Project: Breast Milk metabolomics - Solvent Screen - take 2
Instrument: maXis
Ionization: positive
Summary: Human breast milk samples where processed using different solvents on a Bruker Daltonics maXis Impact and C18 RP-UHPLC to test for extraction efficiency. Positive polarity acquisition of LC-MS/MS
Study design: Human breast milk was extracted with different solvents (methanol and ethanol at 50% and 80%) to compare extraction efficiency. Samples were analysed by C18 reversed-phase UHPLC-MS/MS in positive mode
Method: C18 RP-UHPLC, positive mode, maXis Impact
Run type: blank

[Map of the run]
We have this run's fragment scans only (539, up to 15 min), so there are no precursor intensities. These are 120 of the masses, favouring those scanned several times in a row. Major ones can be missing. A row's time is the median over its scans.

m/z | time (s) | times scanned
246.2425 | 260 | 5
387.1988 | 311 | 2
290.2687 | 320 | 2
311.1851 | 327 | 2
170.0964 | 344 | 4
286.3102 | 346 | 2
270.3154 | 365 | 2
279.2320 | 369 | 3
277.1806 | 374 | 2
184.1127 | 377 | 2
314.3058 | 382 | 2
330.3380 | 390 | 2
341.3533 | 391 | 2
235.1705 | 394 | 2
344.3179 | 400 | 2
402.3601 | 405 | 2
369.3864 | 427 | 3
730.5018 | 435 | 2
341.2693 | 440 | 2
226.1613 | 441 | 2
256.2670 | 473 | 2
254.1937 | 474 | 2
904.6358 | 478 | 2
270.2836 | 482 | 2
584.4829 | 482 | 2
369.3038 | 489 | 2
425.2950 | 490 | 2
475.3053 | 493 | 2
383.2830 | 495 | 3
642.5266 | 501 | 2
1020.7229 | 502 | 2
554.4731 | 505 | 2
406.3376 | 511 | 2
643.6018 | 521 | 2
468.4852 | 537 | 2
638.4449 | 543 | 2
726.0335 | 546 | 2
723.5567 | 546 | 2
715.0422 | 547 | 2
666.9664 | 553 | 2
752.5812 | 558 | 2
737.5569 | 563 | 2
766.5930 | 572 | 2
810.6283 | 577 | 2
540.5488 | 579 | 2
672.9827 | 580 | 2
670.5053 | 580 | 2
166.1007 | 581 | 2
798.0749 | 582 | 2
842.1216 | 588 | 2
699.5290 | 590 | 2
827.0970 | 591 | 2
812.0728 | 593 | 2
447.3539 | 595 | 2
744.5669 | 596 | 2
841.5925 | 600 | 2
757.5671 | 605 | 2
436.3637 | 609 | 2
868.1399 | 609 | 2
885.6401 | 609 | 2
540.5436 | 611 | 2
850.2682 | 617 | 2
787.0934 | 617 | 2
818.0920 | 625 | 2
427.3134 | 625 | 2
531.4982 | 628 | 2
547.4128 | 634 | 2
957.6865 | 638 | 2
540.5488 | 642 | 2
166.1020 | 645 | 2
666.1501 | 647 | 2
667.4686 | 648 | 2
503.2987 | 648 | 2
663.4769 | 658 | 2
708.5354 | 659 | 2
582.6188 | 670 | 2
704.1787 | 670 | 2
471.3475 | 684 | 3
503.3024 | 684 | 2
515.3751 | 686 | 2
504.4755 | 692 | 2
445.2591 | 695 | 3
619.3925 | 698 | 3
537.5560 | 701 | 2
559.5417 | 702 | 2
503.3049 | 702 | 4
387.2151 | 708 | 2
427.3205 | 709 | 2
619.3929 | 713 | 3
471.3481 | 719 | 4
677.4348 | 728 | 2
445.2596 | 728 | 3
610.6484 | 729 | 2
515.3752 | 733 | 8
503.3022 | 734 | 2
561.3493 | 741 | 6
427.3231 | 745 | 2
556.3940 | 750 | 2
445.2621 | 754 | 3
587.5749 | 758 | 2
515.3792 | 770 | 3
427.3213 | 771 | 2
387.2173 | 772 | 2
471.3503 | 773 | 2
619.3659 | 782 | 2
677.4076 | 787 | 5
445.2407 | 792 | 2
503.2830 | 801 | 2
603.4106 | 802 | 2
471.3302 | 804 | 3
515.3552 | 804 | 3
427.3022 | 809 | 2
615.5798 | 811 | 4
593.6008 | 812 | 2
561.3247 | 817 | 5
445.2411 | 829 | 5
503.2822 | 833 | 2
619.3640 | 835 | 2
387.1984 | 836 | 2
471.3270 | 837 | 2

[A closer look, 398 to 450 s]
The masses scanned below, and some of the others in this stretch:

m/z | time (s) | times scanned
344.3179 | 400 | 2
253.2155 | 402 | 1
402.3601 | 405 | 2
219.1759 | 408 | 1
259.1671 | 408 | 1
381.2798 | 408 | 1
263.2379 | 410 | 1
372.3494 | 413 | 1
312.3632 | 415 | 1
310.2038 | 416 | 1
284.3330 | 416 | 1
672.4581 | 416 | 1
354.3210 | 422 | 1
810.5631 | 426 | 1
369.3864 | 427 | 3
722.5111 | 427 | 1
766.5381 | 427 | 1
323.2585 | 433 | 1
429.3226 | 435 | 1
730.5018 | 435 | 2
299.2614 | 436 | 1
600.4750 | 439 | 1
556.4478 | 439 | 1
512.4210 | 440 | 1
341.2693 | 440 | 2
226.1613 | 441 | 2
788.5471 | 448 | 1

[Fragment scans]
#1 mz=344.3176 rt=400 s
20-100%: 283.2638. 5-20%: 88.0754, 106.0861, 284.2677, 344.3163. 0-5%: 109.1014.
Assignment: Tentatively N,N-bis(2-hydroxyethyl)hexadecanamide, CCCCCCCCCCCCCCCC(=O)N(CCO)CCO or a related isomer (C20H41NO3, [M+H]+). (p = 0.50). Class: Fatty Acyls.
Structure candidates for C20H41NO3 [M+H]+, most likely first: 0.22 N,N-bis(2-hydroxyethyl)hexadecanamide, CCCCCCCCCCCCCCCC(=O)N(CCO)CCO; 0.05 2-(2-hydroxyethylamino)ethyl hexadecanoate, CCCCCCCCCCCCCCCC(=O)OCCNCCO (in silico); 0.73 none of these
Fragment ions: m/z 88.0754 C4H10NO+; m/z 106.0861 C4H12NO2+; m/z 109.1014 C8H13+; m/z 283.2638 C18H35O2+ (C2H7NO lost); m/z 344.3163 precursor

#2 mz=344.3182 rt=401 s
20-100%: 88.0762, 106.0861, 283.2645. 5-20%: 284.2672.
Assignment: Tentatively N,N-bis(2-hydroxyethyl)hexadecanamide, CCCCCCCCCCCCCCCC(=O)N(CCO)CCO or a related isomer (C20H41NO3, [M+H]+). (p = 0.50). Class: Fatty Acyls.
Structure candidates for C20H41NO3 [M+H]+, most likely first: 0.23 N,N-bis(2-hydroxyethyl)hexadecanamide, CCCCCCCCCCCCCCCC(=O)N(CCO)CCO; 0.05 2-(2-hydroxyethylamino)ethyl hexadecanoate, CCCCCCCCCCCCCCCC(=O)OCCNCCO (in silico); 0.72 none of these
Fragment ions: m/z 88.0762 C4H10NO+; m/z 106.0861 C4H12NO2+; m/z 283.2645 C18H35O2+ (C2H7NO lost)

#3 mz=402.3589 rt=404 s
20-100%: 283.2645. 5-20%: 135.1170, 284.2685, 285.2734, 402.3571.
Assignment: Tentative formulas, best first: C23H48NO4+, score 0.69. If C23H48NO4+: fragment formulas: 283.2645 C18H35O2+, 135.1170 C10H15+.

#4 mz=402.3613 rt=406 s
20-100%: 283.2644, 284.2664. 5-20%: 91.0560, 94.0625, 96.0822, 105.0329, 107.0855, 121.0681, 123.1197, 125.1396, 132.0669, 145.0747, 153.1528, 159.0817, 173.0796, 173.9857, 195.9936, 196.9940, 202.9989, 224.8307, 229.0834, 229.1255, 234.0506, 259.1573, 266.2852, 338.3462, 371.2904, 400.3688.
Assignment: By mass alone: 96.0822 C6H10N+. Tentative formulas, best first: C23H48NO4+, score 0.18.

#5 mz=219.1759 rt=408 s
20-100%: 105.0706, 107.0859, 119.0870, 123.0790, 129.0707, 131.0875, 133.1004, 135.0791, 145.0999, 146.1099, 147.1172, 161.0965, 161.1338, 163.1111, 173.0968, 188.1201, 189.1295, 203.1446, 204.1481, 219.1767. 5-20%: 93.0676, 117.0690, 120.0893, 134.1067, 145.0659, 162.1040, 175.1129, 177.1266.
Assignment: The ion is C15H23O+. (p = 1.00).
Fragment ions: m/z 105.0706 C8H9+ (C7H14O lost); m/z 107.0859 C8H11+ (C7H12O lost); m/z 117.0690 C9H9+ (C6H14O lost); m/z 119.0870 C9H11+ (C6H12O lost); m/z 123.0790 C8H11O+ (C7H12 lost); m/z 133.1004 C10H13+ (C5H10O lost); m/z 135.0791 C9H11O+ (C6H12 lost); m/z 145.0999 C11H13+ (C4H10O lost); m/z 147.1172 C11H15+ (C4H8O lost); m/z 161.0965 C11H13O+ (C4H10 lost); m/z 161.1338 C12H17+ (C3H6O lost); m/z 163.1111 C11H15O+ (C4H8 lost); m/z 175.1129 C12H15O+ (C3H8 lost); m/z 177.1266 C12H17O+ (C3H6 lost); m/z 203.1446 C14H19O+ (CH4 lost); m/z 219.1767 precursor

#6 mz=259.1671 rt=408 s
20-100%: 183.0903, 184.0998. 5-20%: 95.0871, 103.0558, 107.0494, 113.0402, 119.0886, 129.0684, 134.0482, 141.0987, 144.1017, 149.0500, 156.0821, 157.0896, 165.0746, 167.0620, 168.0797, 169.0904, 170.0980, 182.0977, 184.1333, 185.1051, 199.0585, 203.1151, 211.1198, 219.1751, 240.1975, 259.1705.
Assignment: Precursor loses C2H5NO2 to 184.1333. By mass alone: 95.0871 C7H11+.

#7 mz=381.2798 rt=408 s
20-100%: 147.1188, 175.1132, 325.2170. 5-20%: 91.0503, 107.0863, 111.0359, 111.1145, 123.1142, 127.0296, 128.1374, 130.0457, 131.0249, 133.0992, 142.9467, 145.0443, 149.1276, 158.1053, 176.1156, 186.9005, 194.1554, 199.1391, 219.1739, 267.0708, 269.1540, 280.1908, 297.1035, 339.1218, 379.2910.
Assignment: Best ion formula, uncertain: C26H37O2+. (p = 0.57).
Fragment ions: m/z 107.0863 C8H11+; m/z 133.0992 C10H13+; m/z 175.1132 C12H15O+; m/z 219.1739 C15H23O+ (C11H14O lost); m/z 269.1540 C18H21O2+ (C8H16 lost); m/z 325.2170 C22H29O2+ (C4H8 lost)

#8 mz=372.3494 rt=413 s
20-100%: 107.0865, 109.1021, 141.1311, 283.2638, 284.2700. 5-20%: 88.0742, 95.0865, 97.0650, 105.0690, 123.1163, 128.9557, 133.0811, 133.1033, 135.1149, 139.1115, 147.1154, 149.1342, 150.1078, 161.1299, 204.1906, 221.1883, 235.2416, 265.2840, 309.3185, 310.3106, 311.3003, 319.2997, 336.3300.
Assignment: Best ion formula, uncertain: C22H46NO3+. A better scan would help confirm this. (p = 0.76).
Fragment ions: m/z 88.0742 C4H10NO+; m/z 95.0865 C7H11+; m/z 97.0650 C6H9O+; m/z 105.0690 C8H9+; m/z 107.0865 C8H11+; m/z 109.1021 C8H13+; m/z 123.1163 C9H15+; m/z 135.1149 C10H15+; m/z 139.1115 C9H15O+; m/z 147.1154 C11H15+; m/z 149.1342 C11H17+; m/z 283.2638 C18H35O2+ (C4H11NO lost); m/z 310.3106 C20H40NO+ (C2H6O2 lost); m/z 319.2997 C22H39O+ (2 H2O + NH3 lost)

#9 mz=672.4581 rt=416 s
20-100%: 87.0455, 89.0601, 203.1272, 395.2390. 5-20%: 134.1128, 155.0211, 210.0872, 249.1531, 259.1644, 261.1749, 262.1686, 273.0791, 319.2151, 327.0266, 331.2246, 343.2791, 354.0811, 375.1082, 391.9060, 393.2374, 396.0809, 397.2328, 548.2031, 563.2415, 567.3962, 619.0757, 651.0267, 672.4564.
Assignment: By mass alone: 89.0601 C4H9O2+, 87.0455 C4H7O2+. Possible markers: 89.0601 (polyethylene glycol unit). Tentative formulas, best first: C34H68NNaO8P+, score 0.08.

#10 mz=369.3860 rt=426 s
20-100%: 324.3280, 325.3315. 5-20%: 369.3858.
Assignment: Tentatively Stearamidopropyl dimethylamine, CCCCCCCCCCCCCCCCCC(=O)NCCCN(C)C or a related isomer (C23H48N2O, [M+H]+). (p = 0.69). Class: Fatty Acyls.
Fragment ions: m/z 324.3280 C21H42NO+ (C2H7N lost); m/z 369.3858 precursor

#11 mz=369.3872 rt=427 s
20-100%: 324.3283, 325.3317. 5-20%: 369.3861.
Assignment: Best ion formula, uncertain: C23H49N2O+. (p = 0.80).
Structure candidates for C23H48N2O [M+H]+, most likely first: 0.33 Stearamidopropyl dimethylamine, CCCCCCCCCCCCCCCCCC(=O)NCCCN(C)C; 0.16 N-[3-(dimethylamino)propyl]-16-methylheptadecanamide, CC(C)CCCCCCCCCCCCCCC(=O)NCCCN(C)C; 0.03 N-[1-(dimethylamino)propan-2-yl]octadecanamide, CCCCCCCCCCCCCCCCCC(=O)NC(C)CN(C)C; 0.48 none of these
Fragment ions: m/z 324.3283 C21H42NO+ (C2H7N lost); m/z 369.3861 precursor

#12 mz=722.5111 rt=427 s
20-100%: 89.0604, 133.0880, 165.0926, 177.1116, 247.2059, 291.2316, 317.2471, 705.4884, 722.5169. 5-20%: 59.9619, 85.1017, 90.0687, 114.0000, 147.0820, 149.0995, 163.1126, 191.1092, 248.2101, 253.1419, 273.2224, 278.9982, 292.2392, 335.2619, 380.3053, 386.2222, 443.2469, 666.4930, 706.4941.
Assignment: Precursor loses NH3 to 705.4884. By mass alone: 89.0604 C4H9O2+, 85.1017 C6H13+. Possible markers: 89.0604 (polyethylene glycol unit).

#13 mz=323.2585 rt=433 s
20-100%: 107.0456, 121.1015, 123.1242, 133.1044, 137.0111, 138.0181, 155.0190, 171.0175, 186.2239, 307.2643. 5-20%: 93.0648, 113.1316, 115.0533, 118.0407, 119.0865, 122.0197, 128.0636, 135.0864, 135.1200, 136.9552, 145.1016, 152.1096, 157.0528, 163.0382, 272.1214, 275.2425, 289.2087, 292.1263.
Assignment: By mass alone: 121.1015 C9H13+, 113.1316 C8H17+.

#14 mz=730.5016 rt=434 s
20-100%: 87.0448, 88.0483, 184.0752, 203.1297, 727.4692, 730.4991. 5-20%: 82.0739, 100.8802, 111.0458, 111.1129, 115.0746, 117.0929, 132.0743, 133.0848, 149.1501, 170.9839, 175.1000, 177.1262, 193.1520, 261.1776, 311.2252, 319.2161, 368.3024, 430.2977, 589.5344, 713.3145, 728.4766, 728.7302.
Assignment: Tentatively the lipid PS O-33:3 (C39H72NO9P, [M+H]+). (p = 0.58).
Fragment ions: m/z 87.0448 C4H7O2+; m/z 111.0458 C6H7O2+; m/z 115.0746 C6H11O2+; m/z 170.9839 C6H4O4P+; m/z 177.1262 C12H17O+; m/z 730.4991 precursor

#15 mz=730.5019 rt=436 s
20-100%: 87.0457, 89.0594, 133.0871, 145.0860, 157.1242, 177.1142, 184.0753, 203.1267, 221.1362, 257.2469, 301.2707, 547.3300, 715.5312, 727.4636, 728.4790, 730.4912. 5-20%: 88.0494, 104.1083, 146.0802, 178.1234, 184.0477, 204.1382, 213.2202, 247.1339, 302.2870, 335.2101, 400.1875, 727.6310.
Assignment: By mass alone: 146.0802 C6H12NO3+, 104.1083 C5H14NO+, 89.0594 C4H9O2+, 87.0457 C4H7O2+. Possible markers: 104.1083 (choline), 89.0594 (polyethylene glycol unit).

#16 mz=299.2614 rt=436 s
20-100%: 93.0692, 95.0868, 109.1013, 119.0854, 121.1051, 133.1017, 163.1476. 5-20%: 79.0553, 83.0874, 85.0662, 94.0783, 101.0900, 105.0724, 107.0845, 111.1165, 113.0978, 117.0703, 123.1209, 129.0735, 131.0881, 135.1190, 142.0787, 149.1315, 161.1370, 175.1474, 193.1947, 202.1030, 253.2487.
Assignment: By mass alone: 113.0978 C7H13O+, 95.0868 C7H11+, 85.0662 C5H9O+, 79.0553 C6H7+. Tentative formulas, best first: C18H35O3+, score 0.32.

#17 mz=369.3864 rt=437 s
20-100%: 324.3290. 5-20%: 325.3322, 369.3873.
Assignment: Best ion formula, uncertain: C23H49N2O+. (p = 0.80).
Structure candidates for C23H48N2O [M+H]+, most likely first: 0.33 Stearamidopropyl dimethylamine, CCCCCCCCCCCCCCCCCC(=O)NCCCN(C)C; 0.16 N-[3-(dimethylamino)propyl]-16-methylheptadecanamide, CC(C)CCCCCCCCCCCCCCC(=O)NCCCN(C)C; 0.03 N-[1-(dimethylamino)propan-2-yl]octadecanamide, CCCCCCCCCCCCCCCCCC(=O)NC(C)CN(C)C; 0.48 none of these
Fragment ions: m/z 324.3290 C21H42NO+ (C2H7N lost); m/z 369.3873 precursor

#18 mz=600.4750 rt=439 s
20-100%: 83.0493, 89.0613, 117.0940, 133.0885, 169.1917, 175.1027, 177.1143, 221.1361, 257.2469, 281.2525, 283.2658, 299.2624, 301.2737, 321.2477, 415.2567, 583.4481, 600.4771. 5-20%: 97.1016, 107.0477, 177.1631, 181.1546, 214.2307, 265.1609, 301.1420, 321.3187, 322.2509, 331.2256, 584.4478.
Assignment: Best ion formula, uncertain: C30H66NO10+. This spectrum alone may not be enough to confirm it. (p = 0.59).
Fragment ions: m/z 83.0493 C5H7O+; m/z 89.0613 C4H9O2+; m/z 97.1016 C7H13+; m/z 107.0477 C7H7O+; m/z 177.1631 C13H21+; m/z 221.1361 C10H21O5+; m/z 257.2469 C16H33O2+; m/z 265.1609 C19H21O+; m/z 283.2658 C18H35O2+; m/z 301.2737 C18H37O3+; m/z 415.2567 C18H39O10+ (C12H27N lost)

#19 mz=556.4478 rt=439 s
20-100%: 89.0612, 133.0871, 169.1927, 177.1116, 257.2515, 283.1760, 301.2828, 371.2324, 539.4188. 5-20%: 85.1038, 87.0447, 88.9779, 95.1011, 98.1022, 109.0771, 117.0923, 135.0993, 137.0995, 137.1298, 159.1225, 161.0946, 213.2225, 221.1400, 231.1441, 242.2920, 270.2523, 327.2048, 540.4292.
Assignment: Best ion formula, uncertain: C28H62NO9+. (p = 0.56).
Structure candidates for C28H58O9 [M+NH4]+, most likely first: 0.47 Octaethylene glycol monododecyl ether, CCCCCCCCCCCCOCCOCCOCCOCCOCCOCCOCCOCCO; 0.53 none of these
Fragment ions: m/z 87.0447 C4H7O2+; m/z 89.0612 C4H9O2+; m/z 117.0923 C6H13O2+; m/z 133.0871 C6H13O3+; m/z 161.0946 C11H13O+; m/z 177.1116 C8H17O4+; m/z 213.2225 C14H29O+; m/z 221.1400 C10H21O5+; m/z 283.1760 C12H27O7+; m/z 327.2048 C14H31O8+; m/z 539.4188 C28H59O9+ (NH3 lost)

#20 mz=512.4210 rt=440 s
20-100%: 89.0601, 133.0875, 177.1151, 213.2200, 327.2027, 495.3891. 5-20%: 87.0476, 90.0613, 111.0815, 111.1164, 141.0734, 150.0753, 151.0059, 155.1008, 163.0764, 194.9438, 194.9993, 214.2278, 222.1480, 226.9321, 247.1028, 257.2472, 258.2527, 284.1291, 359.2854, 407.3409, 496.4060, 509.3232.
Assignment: Best ion formula, uncertain: C26H58NO8+. This spectrum alone may not be enough to confirm it. (p = 0.73).
Fragment ions: m/z 89.0601 C4H9O2+; m/z 111.0815 C7H11O+; m/z 111.1164 C8H15+; m/z 133.0875 C6H13O3+; m/z 150.0753 C5H12NO4+; m/z 163.0764 C10H11O2+; m/z 213.2200 C14H29O+; m/z 222.1480 C13H20NO2+; m/z 257.2472 C16H33O2+; m/z 327.2027 C14H31O8+ (C12H27N lost); m/z 495.3891 C26H55O8+ (NH3 lost)

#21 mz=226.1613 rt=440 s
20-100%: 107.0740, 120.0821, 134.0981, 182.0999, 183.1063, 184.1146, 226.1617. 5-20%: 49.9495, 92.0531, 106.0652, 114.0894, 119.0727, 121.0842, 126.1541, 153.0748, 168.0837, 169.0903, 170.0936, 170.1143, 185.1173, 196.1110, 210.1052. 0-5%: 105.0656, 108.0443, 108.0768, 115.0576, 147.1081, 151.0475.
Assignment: Precursor loses C3H6 to 184.1146. Tentative formulas, best first: C13H24NS+, score 0.61. Top candidate: [M+H]+ of C13H23NS. If C13H24NS+: assigned product ions: 184.1146 C10H18NS+, 182.0999 C10H16NS+, 168.0837 C9H14NS+, 153.0748 C9H13S+, 120.0821 C8H10N+, 115.0576 C6H11S+, 106.0652 C7H8N+, 92.0531 C3H10NS+.

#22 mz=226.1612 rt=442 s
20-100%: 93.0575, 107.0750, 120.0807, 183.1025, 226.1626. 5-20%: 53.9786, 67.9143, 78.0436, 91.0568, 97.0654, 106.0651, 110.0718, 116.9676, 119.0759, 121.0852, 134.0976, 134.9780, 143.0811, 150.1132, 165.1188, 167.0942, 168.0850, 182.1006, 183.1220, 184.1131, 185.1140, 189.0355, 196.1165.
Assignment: Precursor loses C3H6 to 184.1131. Tentative formulas, best first: C16H20N+, score 0.49.

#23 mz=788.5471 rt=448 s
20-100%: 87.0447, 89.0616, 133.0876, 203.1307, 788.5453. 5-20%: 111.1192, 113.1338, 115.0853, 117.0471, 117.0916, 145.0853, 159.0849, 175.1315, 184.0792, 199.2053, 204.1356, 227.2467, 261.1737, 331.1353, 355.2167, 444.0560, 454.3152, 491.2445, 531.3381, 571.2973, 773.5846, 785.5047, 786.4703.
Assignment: By mass alone: 115.0853 C5H11N2O+, 113.1338 C8H17+, 87.0447 C4H7O2+.

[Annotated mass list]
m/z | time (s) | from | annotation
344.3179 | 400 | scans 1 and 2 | tentatively N,N-bis(2-hydroxyethyl)hexadecanamide or an isomer, C20H41NO3 [M+H]+, usually a lab contaminant
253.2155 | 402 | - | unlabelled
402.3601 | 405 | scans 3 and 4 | unlabelled
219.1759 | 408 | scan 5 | C15H23O+
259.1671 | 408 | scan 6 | unlabelled
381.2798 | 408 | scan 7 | tentatively C26H37O2+
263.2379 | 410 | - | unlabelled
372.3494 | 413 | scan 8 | tentatively C22H46NO3+
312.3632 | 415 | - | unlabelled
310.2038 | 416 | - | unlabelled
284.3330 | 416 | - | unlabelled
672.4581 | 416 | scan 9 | unlabelled
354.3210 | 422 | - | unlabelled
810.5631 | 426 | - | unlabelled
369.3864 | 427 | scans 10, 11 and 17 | tentatively Stearamidopropyl dimethylamine or an isomer, C23H48N2O [M+H]+, usually a lab contaminant
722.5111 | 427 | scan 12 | unlabelled
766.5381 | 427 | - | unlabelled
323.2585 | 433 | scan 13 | unlabelled
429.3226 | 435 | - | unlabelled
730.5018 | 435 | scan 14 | tentatively PS O-33:3, C39H72NO9P [M+H]+
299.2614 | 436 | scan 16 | unlabelled
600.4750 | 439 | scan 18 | tentatively C30H66NO10+
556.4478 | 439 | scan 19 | tentatively C28H62NO9+
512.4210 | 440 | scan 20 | tentatively C26H58NO8+
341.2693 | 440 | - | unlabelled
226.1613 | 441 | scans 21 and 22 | unlabelled
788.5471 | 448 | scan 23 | unlabelled